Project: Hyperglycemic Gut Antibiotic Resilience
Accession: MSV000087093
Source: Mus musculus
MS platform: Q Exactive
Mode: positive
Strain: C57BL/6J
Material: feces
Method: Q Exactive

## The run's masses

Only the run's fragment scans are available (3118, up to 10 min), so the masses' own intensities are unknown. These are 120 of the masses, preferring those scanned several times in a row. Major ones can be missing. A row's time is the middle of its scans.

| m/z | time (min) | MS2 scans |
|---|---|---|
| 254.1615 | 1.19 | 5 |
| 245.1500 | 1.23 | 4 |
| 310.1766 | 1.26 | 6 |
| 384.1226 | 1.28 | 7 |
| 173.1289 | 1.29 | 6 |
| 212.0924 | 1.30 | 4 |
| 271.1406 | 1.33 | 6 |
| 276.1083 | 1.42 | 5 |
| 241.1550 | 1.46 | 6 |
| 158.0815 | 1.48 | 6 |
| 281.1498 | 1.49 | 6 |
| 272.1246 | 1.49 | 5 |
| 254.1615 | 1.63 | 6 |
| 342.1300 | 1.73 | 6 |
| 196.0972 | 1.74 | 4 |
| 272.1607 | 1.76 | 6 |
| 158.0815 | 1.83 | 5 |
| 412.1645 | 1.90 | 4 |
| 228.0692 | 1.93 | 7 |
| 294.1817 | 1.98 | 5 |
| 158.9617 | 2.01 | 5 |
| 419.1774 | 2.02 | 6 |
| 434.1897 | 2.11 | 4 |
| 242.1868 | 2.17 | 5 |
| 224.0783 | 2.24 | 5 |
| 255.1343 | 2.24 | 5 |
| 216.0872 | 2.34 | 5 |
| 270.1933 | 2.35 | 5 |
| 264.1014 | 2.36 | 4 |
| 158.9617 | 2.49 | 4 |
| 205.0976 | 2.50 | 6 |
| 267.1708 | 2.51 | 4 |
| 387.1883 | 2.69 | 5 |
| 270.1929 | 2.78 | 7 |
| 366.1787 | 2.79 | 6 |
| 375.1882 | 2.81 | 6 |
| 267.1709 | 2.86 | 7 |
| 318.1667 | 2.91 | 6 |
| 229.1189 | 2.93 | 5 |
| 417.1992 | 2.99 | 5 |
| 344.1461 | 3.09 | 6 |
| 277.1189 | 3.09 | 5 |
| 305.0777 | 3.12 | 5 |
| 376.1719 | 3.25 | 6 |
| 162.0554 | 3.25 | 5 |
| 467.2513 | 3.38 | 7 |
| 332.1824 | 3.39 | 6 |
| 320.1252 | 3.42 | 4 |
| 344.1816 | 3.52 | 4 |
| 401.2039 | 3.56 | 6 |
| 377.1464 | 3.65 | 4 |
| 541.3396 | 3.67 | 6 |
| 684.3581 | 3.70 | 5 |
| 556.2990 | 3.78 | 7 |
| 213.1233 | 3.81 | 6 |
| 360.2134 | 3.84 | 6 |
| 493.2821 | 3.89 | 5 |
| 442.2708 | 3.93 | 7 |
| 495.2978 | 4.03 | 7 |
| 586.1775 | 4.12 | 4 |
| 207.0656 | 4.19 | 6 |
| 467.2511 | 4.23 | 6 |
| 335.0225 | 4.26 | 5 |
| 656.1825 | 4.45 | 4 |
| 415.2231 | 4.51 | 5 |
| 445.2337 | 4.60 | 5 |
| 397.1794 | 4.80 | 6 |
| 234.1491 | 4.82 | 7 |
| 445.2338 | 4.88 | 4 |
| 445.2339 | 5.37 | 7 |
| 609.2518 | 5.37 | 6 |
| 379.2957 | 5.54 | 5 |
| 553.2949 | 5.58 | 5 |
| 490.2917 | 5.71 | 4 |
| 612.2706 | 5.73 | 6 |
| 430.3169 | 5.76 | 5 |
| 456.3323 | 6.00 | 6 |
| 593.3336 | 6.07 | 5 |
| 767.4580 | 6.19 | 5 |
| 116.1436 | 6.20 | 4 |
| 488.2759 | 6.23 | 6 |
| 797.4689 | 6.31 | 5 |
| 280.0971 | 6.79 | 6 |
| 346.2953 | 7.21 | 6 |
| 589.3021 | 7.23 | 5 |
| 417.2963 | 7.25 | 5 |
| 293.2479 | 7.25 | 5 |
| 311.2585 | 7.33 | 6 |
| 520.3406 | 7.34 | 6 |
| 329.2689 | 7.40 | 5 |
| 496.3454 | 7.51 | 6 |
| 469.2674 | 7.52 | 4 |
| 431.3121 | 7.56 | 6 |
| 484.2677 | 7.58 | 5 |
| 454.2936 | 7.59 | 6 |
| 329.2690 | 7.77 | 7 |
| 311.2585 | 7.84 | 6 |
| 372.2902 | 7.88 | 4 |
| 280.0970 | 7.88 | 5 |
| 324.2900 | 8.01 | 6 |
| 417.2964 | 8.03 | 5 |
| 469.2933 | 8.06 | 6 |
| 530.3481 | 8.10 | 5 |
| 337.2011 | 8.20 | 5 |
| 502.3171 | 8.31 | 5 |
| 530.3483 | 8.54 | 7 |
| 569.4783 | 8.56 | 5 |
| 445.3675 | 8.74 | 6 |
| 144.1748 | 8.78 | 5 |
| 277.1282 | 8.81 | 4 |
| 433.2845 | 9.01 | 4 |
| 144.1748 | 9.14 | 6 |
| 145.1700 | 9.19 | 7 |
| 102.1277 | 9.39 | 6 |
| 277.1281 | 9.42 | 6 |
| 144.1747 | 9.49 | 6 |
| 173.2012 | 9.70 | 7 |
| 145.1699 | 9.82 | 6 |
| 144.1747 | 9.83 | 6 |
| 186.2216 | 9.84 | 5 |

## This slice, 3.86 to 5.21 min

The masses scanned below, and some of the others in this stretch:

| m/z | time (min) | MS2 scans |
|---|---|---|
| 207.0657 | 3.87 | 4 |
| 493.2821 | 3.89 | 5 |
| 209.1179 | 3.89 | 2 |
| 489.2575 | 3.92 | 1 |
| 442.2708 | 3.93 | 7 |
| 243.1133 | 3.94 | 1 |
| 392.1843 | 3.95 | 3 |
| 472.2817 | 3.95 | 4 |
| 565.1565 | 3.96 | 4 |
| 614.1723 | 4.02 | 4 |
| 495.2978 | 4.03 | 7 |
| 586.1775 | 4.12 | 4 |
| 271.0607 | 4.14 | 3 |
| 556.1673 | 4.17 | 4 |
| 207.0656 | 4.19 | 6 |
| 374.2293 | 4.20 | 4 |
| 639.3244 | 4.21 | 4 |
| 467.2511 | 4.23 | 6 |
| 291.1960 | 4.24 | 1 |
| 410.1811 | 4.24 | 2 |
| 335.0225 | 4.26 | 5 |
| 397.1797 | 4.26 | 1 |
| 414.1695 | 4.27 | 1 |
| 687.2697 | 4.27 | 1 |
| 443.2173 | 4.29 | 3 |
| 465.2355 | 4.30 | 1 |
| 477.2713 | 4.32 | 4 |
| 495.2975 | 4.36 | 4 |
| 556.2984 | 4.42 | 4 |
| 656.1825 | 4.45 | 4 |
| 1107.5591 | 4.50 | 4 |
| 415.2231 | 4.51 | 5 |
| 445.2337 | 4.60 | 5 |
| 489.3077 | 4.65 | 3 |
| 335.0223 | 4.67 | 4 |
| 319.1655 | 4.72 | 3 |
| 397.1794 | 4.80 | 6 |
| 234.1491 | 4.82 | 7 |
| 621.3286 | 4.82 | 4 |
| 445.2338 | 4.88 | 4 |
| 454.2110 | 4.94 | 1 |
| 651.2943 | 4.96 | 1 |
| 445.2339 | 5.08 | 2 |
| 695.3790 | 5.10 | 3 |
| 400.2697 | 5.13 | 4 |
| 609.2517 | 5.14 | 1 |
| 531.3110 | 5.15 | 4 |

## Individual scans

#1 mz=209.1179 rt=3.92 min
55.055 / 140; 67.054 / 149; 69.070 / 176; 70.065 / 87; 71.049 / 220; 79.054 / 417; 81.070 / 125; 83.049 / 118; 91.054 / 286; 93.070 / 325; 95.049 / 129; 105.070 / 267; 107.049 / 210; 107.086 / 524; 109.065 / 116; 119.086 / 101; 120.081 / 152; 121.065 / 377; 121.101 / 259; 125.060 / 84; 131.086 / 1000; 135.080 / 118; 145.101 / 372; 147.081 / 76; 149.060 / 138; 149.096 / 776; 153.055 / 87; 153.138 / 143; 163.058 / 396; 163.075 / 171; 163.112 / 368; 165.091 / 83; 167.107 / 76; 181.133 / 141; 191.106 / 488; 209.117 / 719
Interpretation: Level 3: related to the [M+H]+ ion of 12-hydroxyjasmonic acid, O=C(O)CC1CCC(=O)C1CC=CCCO, with -H2O (-18.0106 Da). That gives C12H17O3+. The scaffold is a hypothesis.
Fragment ions:
67.054 = C5H7+
79.054 = C6H7+
81.070 = C6H9+
83.049 = C5H7O+
91.054 = C7H7+
93.070 = C7H9+
95.049 = C6H7O+
105.070 = C8H9+
107.049 = C7H7O+
107.086 = C8H11+
109.065 = C7H9O+
119.086 = C9H11+ loss of C3H6O3
121.065 = C8H9O+ loss of C4H8O2
121.101 = C9H13+ loss of C3H4O3
125.060 = C7H9O2+ loss of C5H8O
131.086 = C10H11+ loss of C2H6O3
145.101 = C11H13+ loss of CH2O2 + H2O
147.081 = C10H11O+ loss of C2H6O2
149.060 = C9H9O2+ loss of C3H8O
149.096 = C10H13O+ loss of C2H4O2
153.055 = C8H9O3+ loss of C4H8
163.112 = C11H15O+ loss of CH2O2
165.091 = C10H13O2+ loss of C2H4O
167.107 = C10H15O2+ loss of C2H2O
191.106 = C12H15O2+ loss of H2O
209.117 = C12H17O3+ (precursor)

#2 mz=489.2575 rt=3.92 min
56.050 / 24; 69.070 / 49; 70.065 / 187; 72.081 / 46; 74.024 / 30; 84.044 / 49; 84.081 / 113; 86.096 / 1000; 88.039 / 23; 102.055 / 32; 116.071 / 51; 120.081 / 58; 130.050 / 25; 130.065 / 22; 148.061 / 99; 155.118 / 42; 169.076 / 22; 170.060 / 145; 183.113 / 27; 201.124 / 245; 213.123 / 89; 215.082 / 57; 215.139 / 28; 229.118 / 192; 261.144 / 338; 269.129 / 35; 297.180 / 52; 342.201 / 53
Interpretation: Likely formula C21H36N4O9 ([M+H]+, ion C21H37N4O9+). Class: Polypeptides.
Fragment ions:
69.070 = C5H9+
70.065 = C4H8N+
72.081 = C4H10N+
84.044 = C4H6NO+
84.081 = C5H10N+
86.096 = C5H12N+
116.071 = C5H10NO2+
120.081 = C8H10N+
148.061 = C5H10NO4+
155.118 = C8H15N2O+
170.060 = C11H8NO+
201.124 = C9H17N2O3+
213.123 = C10H17N2O3+
215.082 = C12H11N2O2+
229.118 = C10H17N2O4+
261.144 = C11H21N2O5+
297.180 = C15H25N2O4+
342.201 = C16H28N3O5+

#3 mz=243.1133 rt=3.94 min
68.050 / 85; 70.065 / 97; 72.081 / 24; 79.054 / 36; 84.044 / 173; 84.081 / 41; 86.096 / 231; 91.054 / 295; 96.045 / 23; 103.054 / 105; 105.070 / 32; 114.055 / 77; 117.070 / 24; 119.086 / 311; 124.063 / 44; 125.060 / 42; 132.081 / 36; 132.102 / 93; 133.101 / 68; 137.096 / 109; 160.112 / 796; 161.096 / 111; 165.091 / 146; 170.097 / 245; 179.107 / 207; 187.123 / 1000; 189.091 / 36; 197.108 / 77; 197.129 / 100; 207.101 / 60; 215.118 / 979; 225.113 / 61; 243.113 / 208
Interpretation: Best ion formula, uncertain: C14H15N2O2+. Class: Carboxylic acids and derivatives.
Fragment ions:
68.050 = C4H6N+
70.065 = C4H8N+
84.044 = C4H6NO+
84.081 = C5H10N+
91.054 = C7H7+
103.054 = C8H7+
114.055 = C5H8NO2+
119.086 = C9H11+
125.060 = C7H9O2+
133.101 = C10H13+
160.112 = C11H14N+ loss of C3HNO2
161.096 = C11H13O+ loss of C3H2N2O
165.091 = C10H13O2+ loss of C4H2N2
170.097 = C12H12N+ loss of C2H3NO2
187.123 = C12H15N2+ loss of C2O2
197.108 = C13H13N2+ loss of CH2O2
215.118 = C13H15N2O+ loss of CO
243.113 = C14H15N2O2+ (precursor)

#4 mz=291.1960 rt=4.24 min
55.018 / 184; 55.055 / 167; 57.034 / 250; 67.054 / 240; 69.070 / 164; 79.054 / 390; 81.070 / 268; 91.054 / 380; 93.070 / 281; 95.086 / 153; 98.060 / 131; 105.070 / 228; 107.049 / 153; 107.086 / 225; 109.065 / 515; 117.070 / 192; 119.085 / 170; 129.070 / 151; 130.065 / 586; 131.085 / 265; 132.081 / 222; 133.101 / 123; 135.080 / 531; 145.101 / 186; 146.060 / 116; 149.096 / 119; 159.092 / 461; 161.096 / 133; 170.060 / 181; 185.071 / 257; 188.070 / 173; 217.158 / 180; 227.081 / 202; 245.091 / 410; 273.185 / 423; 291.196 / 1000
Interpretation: Mass differences fit H2O to 273.185. Fragments with one fitting formula: 149.096 C10H13O+, 145.101 C11H13+, 135.080 C9H11O+, 133.101 C10H13+, 131.085 C10H11+, 129.070 C10H9+, 119.085 C9H11+, 117.070 C9H9+, 109.065 C7H9O+, 107.086 C8H11+, 107.049 C7H7O+, 105.070 C8H9+, 98.060 C5H8NO+, 95.086 C7H11+, 93.070 C7H9+, 91.054 C7H7+, 81.070 C6H9+, 79.054 C6H7+, 69.070 C5H9+, 67.054 C5H7+, 57.034 C3H5O+, 55.055 C4H7+, 55.018 C3H3O+. Often a marker: 91.054 (benzyl or tropylium); isomers are possible. Formula: undetermined. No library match.

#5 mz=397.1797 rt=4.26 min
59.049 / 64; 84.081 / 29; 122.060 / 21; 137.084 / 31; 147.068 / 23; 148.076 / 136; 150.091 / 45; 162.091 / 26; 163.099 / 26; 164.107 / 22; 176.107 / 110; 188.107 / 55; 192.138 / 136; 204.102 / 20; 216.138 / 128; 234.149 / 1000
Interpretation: Best ion formula, uncertain: C19H29N2O5S+.
Fragment ions:
59.049 = C3H7O+
148.076 = C9H10NO+
150.091 = C9H12NO+
176.107 = C11H14NO+
188.107 = C12H14NO+
192.138 = C12H18NO+
216.138 = C14H18NO+
234.149 = C14H20NO2+

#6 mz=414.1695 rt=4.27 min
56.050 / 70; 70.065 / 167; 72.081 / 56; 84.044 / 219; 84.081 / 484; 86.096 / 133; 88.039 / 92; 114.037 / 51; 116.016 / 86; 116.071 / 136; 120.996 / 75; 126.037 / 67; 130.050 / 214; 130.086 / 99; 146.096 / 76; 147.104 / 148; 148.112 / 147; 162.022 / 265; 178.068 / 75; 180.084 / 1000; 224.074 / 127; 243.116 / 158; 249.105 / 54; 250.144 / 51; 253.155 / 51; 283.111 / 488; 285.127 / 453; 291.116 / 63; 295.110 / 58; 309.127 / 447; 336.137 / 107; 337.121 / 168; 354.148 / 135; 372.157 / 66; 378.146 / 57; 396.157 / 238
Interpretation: Mass differences fit C2H4O2 to 354.148, C5H7NO3 to 285.127. Candidate ion formulas, none certain: C18H28N3O6S+ 0.74. If right, neutral C18H27N3O6S, [M+H]+. Assuming C18H28N3O6S+: assigned ions: 396.157 C18H26N3O5S+, 354.148 C16H24N3O4S+, 337.121 C16H21N2O4S+, 336.137 C16H22N3O3S+, 309.127 C15H21N2O3S+, 295.110 C14H19N2O3S+, 291.116 C15H19N2O2S+, 285.127 C13H21N2O3S+, 283.111 C13H19N2O3S+, 253.155 C13H21N2O3+, 250.144 C14H20NO3+, 243.116 C11H19N2O2S+, 224.074 C11H14NO2S+, 180.084 C10H14NS+, 178.068 C10H12NS+, 162.022 C5H8NO3S+, 148.112 C10H14N+, 146.096 C10H12N+, 130.086 C6H12NO2+, 130.050 C5H8NO3+, 126.037 C6H8NS+, 120.996 C3H5O3S+, 116.071 C5H10NO2+, 116.016 C4H6NOS+, 114.037 C5H8NS+, 88.039 C3H6NO2+, 86.096 C5H12N+, 84.081 C5H10N+, 84.044 C4H6NO+, 72.081 C4H10N+, 70.065 C4H8N+, 56.050 C3H6N+. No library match.

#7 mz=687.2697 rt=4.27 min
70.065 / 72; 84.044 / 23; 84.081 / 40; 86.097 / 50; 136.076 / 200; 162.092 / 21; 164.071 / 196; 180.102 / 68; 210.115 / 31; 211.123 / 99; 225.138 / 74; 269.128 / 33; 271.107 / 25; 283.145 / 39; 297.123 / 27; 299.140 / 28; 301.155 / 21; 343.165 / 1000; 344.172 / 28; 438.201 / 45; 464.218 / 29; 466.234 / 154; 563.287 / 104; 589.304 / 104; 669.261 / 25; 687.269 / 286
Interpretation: Fragments with one fitting formula: 136.076 C8H10NO+, 70.065 C4H8N+. Often a marker: 136.076 (tyrosine immonium); isomers are possible. Formula: undetermined. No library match.

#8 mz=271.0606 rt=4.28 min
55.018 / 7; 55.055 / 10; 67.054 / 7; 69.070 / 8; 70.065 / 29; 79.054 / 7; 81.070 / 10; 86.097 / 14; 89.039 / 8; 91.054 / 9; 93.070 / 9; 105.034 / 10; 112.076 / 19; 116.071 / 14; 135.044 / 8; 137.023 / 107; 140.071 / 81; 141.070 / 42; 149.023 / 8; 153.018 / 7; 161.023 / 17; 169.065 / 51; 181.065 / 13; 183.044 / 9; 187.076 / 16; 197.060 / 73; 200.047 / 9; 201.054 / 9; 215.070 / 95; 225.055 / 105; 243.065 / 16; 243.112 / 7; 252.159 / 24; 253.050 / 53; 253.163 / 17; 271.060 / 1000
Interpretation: Mass differences fit H2O to 253.050, CO to 243.065, CH2O2 to 225.055, C2H2O3 to 197.060. Fragments with one fitting formula: 141.070 C11H9+, 140.071 C7H10NO2+, 116.071 C5H10NO2+, 112.076 C6H10NO+, 91.054 C7H7+, 89.039 C7H5+, 86.097 C5H12N+, 70.065 C4H8N+, 69.070 C5H9+, 67.054 C5H7+, 55.055 C4H7+, 55.018 C3H3O+. Often a marker: 70.065 (proline immonium); isomers are possible. Formula: undetermined. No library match.

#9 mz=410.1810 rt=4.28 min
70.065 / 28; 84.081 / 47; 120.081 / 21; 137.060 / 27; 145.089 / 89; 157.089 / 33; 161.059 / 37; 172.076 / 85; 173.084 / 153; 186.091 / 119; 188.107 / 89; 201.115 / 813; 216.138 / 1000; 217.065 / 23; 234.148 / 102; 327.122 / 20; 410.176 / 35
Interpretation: Ion formula C20H28NO8+; adduct and structure open. A better scan would help confirm this.
Fragment ions:
172.076 = C11H10NO+
173.084 = C11H11NO+•
186.091 = C12H12NO+
188.107 = C12H14NO+
201.115 = C13H15NO+•
216.138 = C14H18NO+
234.148 = C14H20NO2+

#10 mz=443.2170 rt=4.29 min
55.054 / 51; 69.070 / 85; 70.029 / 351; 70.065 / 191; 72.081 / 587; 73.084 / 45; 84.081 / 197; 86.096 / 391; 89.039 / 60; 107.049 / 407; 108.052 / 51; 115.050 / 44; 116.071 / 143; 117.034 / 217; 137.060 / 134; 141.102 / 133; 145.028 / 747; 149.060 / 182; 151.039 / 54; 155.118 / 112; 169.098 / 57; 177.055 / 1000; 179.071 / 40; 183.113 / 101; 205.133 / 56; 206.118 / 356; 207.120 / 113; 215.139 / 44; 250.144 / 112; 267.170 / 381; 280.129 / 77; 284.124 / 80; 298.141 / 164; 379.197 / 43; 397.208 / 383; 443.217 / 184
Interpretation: Best ion formula, uncertain: C24H31N2O6+. A better scan would help confirm this.
Fragment ions:
55.054 = C4H7+
69.070 = C5H9+
70.029 = C3H4NO+
70.065 = C4H8N+
72.081 = C4H10N+
84.081 = C5H10N+
86.096 = C5H12N+
89.039 = C7H5+
107.049 = C7H7O+
115.050 = C4H7N2O2+
116.071 = C5H10NO2+
117.034 = C8H5O+
137.060 = C8H9O2+
141.102 = C7H13N2O+
145.028 = C9H5O2+
149.060 = C9H9O2+
151.039 = C8H7O3+
155.118 = C8H15N2O+
169.098 = C8H13N2O2+
177.055 = C10H9O3+
183.113 = C9H15N2O2+
205.133 = C12H17N2O+
206.118 = C12H16NO2+
215.139 = C10H19N2O3+
250.144 = C14H20NO3+
267.170 = C14H23N2O3+
298.141 = C15H22O6+•
443.217 = C24H31N2O6+ (precursor)

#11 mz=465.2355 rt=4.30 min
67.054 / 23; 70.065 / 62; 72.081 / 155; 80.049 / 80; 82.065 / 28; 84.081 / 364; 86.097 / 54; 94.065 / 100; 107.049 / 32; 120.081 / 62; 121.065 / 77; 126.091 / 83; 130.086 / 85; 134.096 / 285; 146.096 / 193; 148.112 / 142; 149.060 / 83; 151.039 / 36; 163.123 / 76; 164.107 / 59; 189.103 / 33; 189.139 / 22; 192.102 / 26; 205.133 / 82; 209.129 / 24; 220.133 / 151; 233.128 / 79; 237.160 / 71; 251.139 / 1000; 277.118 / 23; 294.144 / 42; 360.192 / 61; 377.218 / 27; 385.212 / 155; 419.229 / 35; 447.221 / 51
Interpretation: Best ion formula, uncertain: C22H33N4O7+. This ion alone may not settle the call.
Fragment ions:
70.065 = C4H8N+
72.081 = C4H10N+
80.049 = C5H6N+
84.081 = C5H10N+
86.097 = C5H12N+
94.065 = C6H8N+
120.081 = C8H10N+
121.065 = C8H9O+
126.091 = C7H12NO+
130.086 = C6H12NO2+
134.096 = C9H12N+
146.096 = C10H12N+
148.112 = C10H14N+
149.060 = C9H9O2+
163.123 = C10H15N2+
164.107 = C10H14NO+
205.133 = C12H17N2O+
220.133 = C13H18NO2+
233.128 = C13H17N2O2+
237.160 = C13H21N2O2+
251.139 = C13H19N2O3+
294.144 = C14H20N3O4+
360.192 = C19H26N3O4+

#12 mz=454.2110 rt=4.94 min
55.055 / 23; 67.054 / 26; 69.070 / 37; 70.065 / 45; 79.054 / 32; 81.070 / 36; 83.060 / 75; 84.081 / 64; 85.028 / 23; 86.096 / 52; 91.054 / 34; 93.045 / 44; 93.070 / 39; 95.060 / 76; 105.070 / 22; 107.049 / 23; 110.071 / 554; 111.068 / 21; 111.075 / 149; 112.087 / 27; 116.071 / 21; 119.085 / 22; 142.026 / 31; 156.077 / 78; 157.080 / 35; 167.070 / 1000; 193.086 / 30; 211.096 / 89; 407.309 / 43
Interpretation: Fragments with one fitting formula: 156.077 C6H10N3O2+, 110.071 C5H8N3+, 95.060 C5H7N2+, 86.096 C5H12N+, 84.081 C5H10N+, 83.060 C4H7N2+. Often a marker: 110.071 (histidine immonium); isomers are possible. Formula: undetermined. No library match.

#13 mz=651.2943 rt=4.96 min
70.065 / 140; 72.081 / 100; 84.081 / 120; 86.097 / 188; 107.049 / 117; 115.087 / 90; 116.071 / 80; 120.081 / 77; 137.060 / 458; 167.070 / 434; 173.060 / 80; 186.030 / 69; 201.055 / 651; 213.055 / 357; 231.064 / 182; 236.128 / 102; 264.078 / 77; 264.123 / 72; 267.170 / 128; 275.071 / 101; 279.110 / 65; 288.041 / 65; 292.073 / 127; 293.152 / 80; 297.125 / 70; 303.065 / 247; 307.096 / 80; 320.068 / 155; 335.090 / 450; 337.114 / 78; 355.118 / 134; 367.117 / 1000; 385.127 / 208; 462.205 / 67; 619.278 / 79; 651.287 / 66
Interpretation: Best ion formula, uncertain: C35H43N2O10+.
Fragment ions:
70.065 = C4H8N+
72.081 = C4H10N+
84.081 = C5H10N+
86.097 = C5H12N+
107.049 = C7H7O+
115.087 = C5H11N2O+
116.071 = C5H10NO2+
120.081 = C8H10N+
137.060 = C8H9O2+
167.070 = C9H11O3+
173.060 = C11H9O2+
201.055 = C12H9O3+
213.055 = C13H9O3+
231.064 = C13H11O4+
236.128 = C13H18NO3+
264.123 = C14H18NO4+
267.170 = C14H23N2O3+
275.071 = C18H11O3+
292.073 = C18H12O4+•
303.065 = C19H11O4+
307.096 = C19H15O4+
320.068 = C19H12O5+•
335.090 = C20H15O5+
355.118 = C20H19O6+
367.117 = C21H19O6+
385.127 = C21H21O7+
651.287 = C35H43N2O10+ (precursor)

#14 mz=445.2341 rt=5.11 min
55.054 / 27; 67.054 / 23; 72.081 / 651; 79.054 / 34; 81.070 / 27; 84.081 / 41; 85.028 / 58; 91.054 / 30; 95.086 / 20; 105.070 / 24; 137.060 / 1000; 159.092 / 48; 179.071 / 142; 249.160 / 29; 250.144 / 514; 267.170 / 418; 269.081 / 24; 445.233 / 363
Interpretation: [M+H]+ of C24H32N2O6; best candidate, uncertain: JBIR-94, COc1cc(CCC(=O)NCCCCNC(=O)CCc2ccc(O)c(OC)c2)ccc1O. Class: Phenols.
Ranked candidates for C24H32N2O6 [M+H]+:
JBIR-94, COc1cc(CCC(=O)NCCCCNC(=O)CCc2ccc(O)c(OC)c2)ccc1O (67%)
none of these (33%)
Fragment ions:
72.081 = C4H10N+
84.081 = C5H10N+
85.028 = C4H5O2+
137.060 = C8H9O2+
159.092 = C10H11N2+
179.071 = C10H11O3+
250.144 = C14H20NO3+
267.170 = C14H23N2O3+
445.233 = C24H33N2O6+ (precursor)

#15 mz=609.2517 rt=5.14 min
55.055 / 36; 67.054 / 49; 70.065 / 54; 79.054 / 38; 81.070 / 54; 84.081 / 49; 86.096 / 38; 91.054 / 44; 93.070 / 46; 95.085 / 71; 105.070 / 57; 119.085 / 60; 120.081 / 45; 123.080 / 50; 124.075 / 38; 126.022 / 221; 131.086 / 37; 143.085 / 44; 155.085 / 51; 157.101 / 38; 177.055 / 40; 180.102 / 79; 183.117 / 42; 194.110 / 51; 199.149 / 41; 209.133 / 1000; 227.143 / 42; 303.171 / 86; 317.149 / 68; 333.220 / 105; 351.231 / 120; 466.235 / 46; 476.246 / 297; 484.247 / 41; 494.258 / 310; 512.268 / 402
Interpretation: Best ion formula, uncertain: C26H45N2O10S2+. Class: Steroids and steroid derivatives.
Ranked candidates for C26H41NO10S2 [M+NH4]+:
CC(CCC(=O)NCCS(=O)(=O)O)C1CCC2C3C(=O)CC4CC(=O)CCC4(C)C3CC(OS(=O)(=O)O)C12C (in silico) (11%)
CC(CCC(=O)NCCS(=O)(=O)O)C1CCC2C3C(OS(=O)(=O)O)CC4=CC(=O)CCC4(C)C3CC(O)C12C (in silico) (4%)
none of these (85%)
Fragment ions:
67.054 = C5H7+
70.065 = C4H8N+
81.070 = C6H9+
84.081 = C5H10N+
91.054 = C7H7+
93.070 = C7H9+
95.085 = C7H11+
105.070 = C8H9+
119.085 = C9H11+
120.081 = C8H10N+
123.080 = C8H11O+
126.022 = C2H8NO3S+
143.085 = C11H11+
155.085 = C12H11+
177.055 = C10H9O3+
180.102 = C10H14NO2+
183.117 = C14H15+
199.149 = C15H19+
227.143 = C16H19O+
303.171 = C17H23N2O3+
317.149 = C17H21N2O4+
333.220 = C16H33N2O3S+
476.246 = C23H40O8S+•
512.268 = C26H42NO7S+ loss of H3NO3S

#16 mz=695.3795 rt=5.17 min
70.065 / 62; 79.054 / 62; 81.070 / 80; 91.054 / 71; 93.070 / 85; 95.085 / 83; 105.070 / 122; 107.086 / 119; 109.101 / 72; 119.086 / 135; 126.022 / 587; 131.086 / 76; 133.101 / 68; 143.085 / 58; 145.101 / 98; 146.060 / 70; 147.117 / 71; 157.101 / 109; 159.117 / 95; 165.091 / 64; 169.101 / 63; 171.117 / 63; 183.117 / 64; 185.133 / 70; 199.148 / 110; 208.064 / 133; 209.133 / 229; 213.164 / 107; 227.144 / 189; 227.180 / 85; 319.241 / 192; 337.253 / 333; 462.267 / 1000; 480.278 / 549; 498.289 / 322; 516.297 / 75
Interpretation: Ion formula C32H59N2O12S+; adduct and structure open. Class: Steroids and steroid derivatives.
Fragment ions:
70.065 = C4H8N+
79.054 = C6H7+
81.070 = C6H9+
91.054 = C7H7+
93.070 = C7H9+
95.085 = C7H11+
105.070 = C8H9+
107.086 = C8H11+
109.101 = C8H13+
119.086 = C9H11+
126.022 = C2H8NO3S+
131.086 = C10H11+
133.101 = C10H13+
143.085 = C11H11+
145.101 = C11H13+
146.060 = C9H8NO+
147.117 = C11H15+
157.101 = C12H13+
159.117 = C12H15+
165.091 = C10H13O2+
169.101 = C13H13+
171.117 = C13H15+
183.117 = C14H15+
185.133 = C14H17+
199.148 = C15H19+
208.064 = C7H14NO4S+
213.164 = C16H21+
227.144 = C16H19O+
227.180 = C17H23+
319.241 = C16H35N2O2S+

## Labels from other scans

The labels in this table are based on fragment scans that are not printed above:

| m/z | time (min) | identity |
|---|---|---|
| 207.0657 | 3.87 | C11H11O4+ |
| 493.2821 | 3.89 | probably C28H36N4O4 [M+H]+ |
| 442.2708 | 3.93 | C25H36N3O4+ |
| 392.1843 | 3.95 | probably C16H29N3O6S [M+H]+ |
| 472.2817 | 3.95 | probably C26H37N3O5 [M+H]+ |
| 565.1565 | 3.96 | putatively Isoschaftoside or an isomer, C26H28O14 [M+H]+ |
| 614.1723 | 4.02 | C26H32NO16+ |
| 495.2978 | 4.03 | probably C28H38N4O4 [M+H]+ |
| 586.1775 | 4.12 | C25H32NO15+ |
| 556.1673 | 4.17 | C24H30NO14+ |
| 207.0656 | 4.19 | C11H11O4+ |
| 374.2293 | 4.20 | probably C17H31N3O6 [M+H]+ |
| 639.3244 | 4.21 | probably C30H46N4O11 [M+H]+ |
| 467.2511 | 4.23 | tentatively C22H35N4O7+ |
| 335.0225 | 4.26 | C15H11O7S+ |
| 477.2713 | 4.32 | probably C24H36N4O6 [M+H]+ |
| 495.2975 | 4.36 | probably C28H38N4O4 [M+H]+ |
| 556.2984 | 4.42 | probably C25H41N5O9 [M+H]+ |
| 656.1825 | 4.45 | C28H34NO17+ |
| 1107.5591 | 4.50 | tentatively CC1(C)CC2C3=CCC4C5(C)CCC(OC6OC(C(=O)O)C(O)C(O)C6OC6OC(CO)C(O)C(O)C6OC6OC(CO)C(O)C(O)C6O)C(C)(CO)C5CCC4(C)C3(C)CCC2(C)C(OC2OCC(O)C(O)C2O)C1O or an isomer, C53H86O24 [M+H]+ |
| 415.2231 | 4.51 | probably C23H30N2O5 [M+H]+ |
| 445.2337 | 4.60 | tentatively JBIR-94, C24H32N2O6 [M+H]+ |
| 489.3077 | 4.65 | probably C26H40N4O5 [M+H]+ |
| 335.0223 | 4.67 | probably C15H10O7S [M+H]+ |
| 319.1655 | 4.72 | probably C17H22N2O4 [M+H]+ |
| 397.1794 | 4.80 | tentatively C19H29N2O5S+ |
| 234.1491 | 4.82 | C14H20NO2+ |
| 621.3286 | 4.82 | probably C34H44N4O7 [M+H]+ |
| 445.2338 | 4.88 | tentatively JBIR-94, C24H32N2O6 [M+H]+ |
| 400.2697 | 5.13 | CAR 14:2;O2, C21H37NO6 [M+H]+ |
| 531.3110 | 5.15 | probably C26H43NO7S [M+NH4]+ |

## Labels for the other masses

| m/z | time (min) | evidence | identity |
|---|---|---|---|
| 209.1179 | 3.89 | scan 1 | C12H17O3+ |
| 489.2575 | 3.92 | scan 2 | probably C21H36N4O9 [M+H]+ |
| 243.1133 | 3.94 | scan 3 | tentatively C14H15N2O2+ |
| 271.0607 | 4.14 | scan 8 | unlabelled |
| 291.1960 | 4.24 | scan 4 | unlabelled |
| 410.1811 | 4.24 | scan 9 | probably C20H28NO8+ |
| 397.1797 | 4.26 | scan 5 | tentatively C19H29N2O5S+ |
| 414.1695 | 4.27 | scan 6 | unlabelled |
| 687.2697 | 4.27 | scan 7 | unlabelled |
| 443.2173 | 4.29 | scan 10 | tentatively C24H31N2O6+ |
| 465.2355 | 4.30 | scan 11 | tentatively C22H33N4O7+ |
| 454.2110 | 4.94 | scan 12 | unlabelled |
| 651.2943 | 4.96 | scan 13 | tentatively C35H43N2O10+ |
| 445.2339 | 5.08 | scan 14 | tentatively JBIR-94, C24H32N2O6 [M+H]+ |
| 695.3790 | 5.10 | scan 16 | C32H59N2O12S+ |
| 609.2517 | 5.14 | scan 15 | tentatively C26H45N2O10S2+ |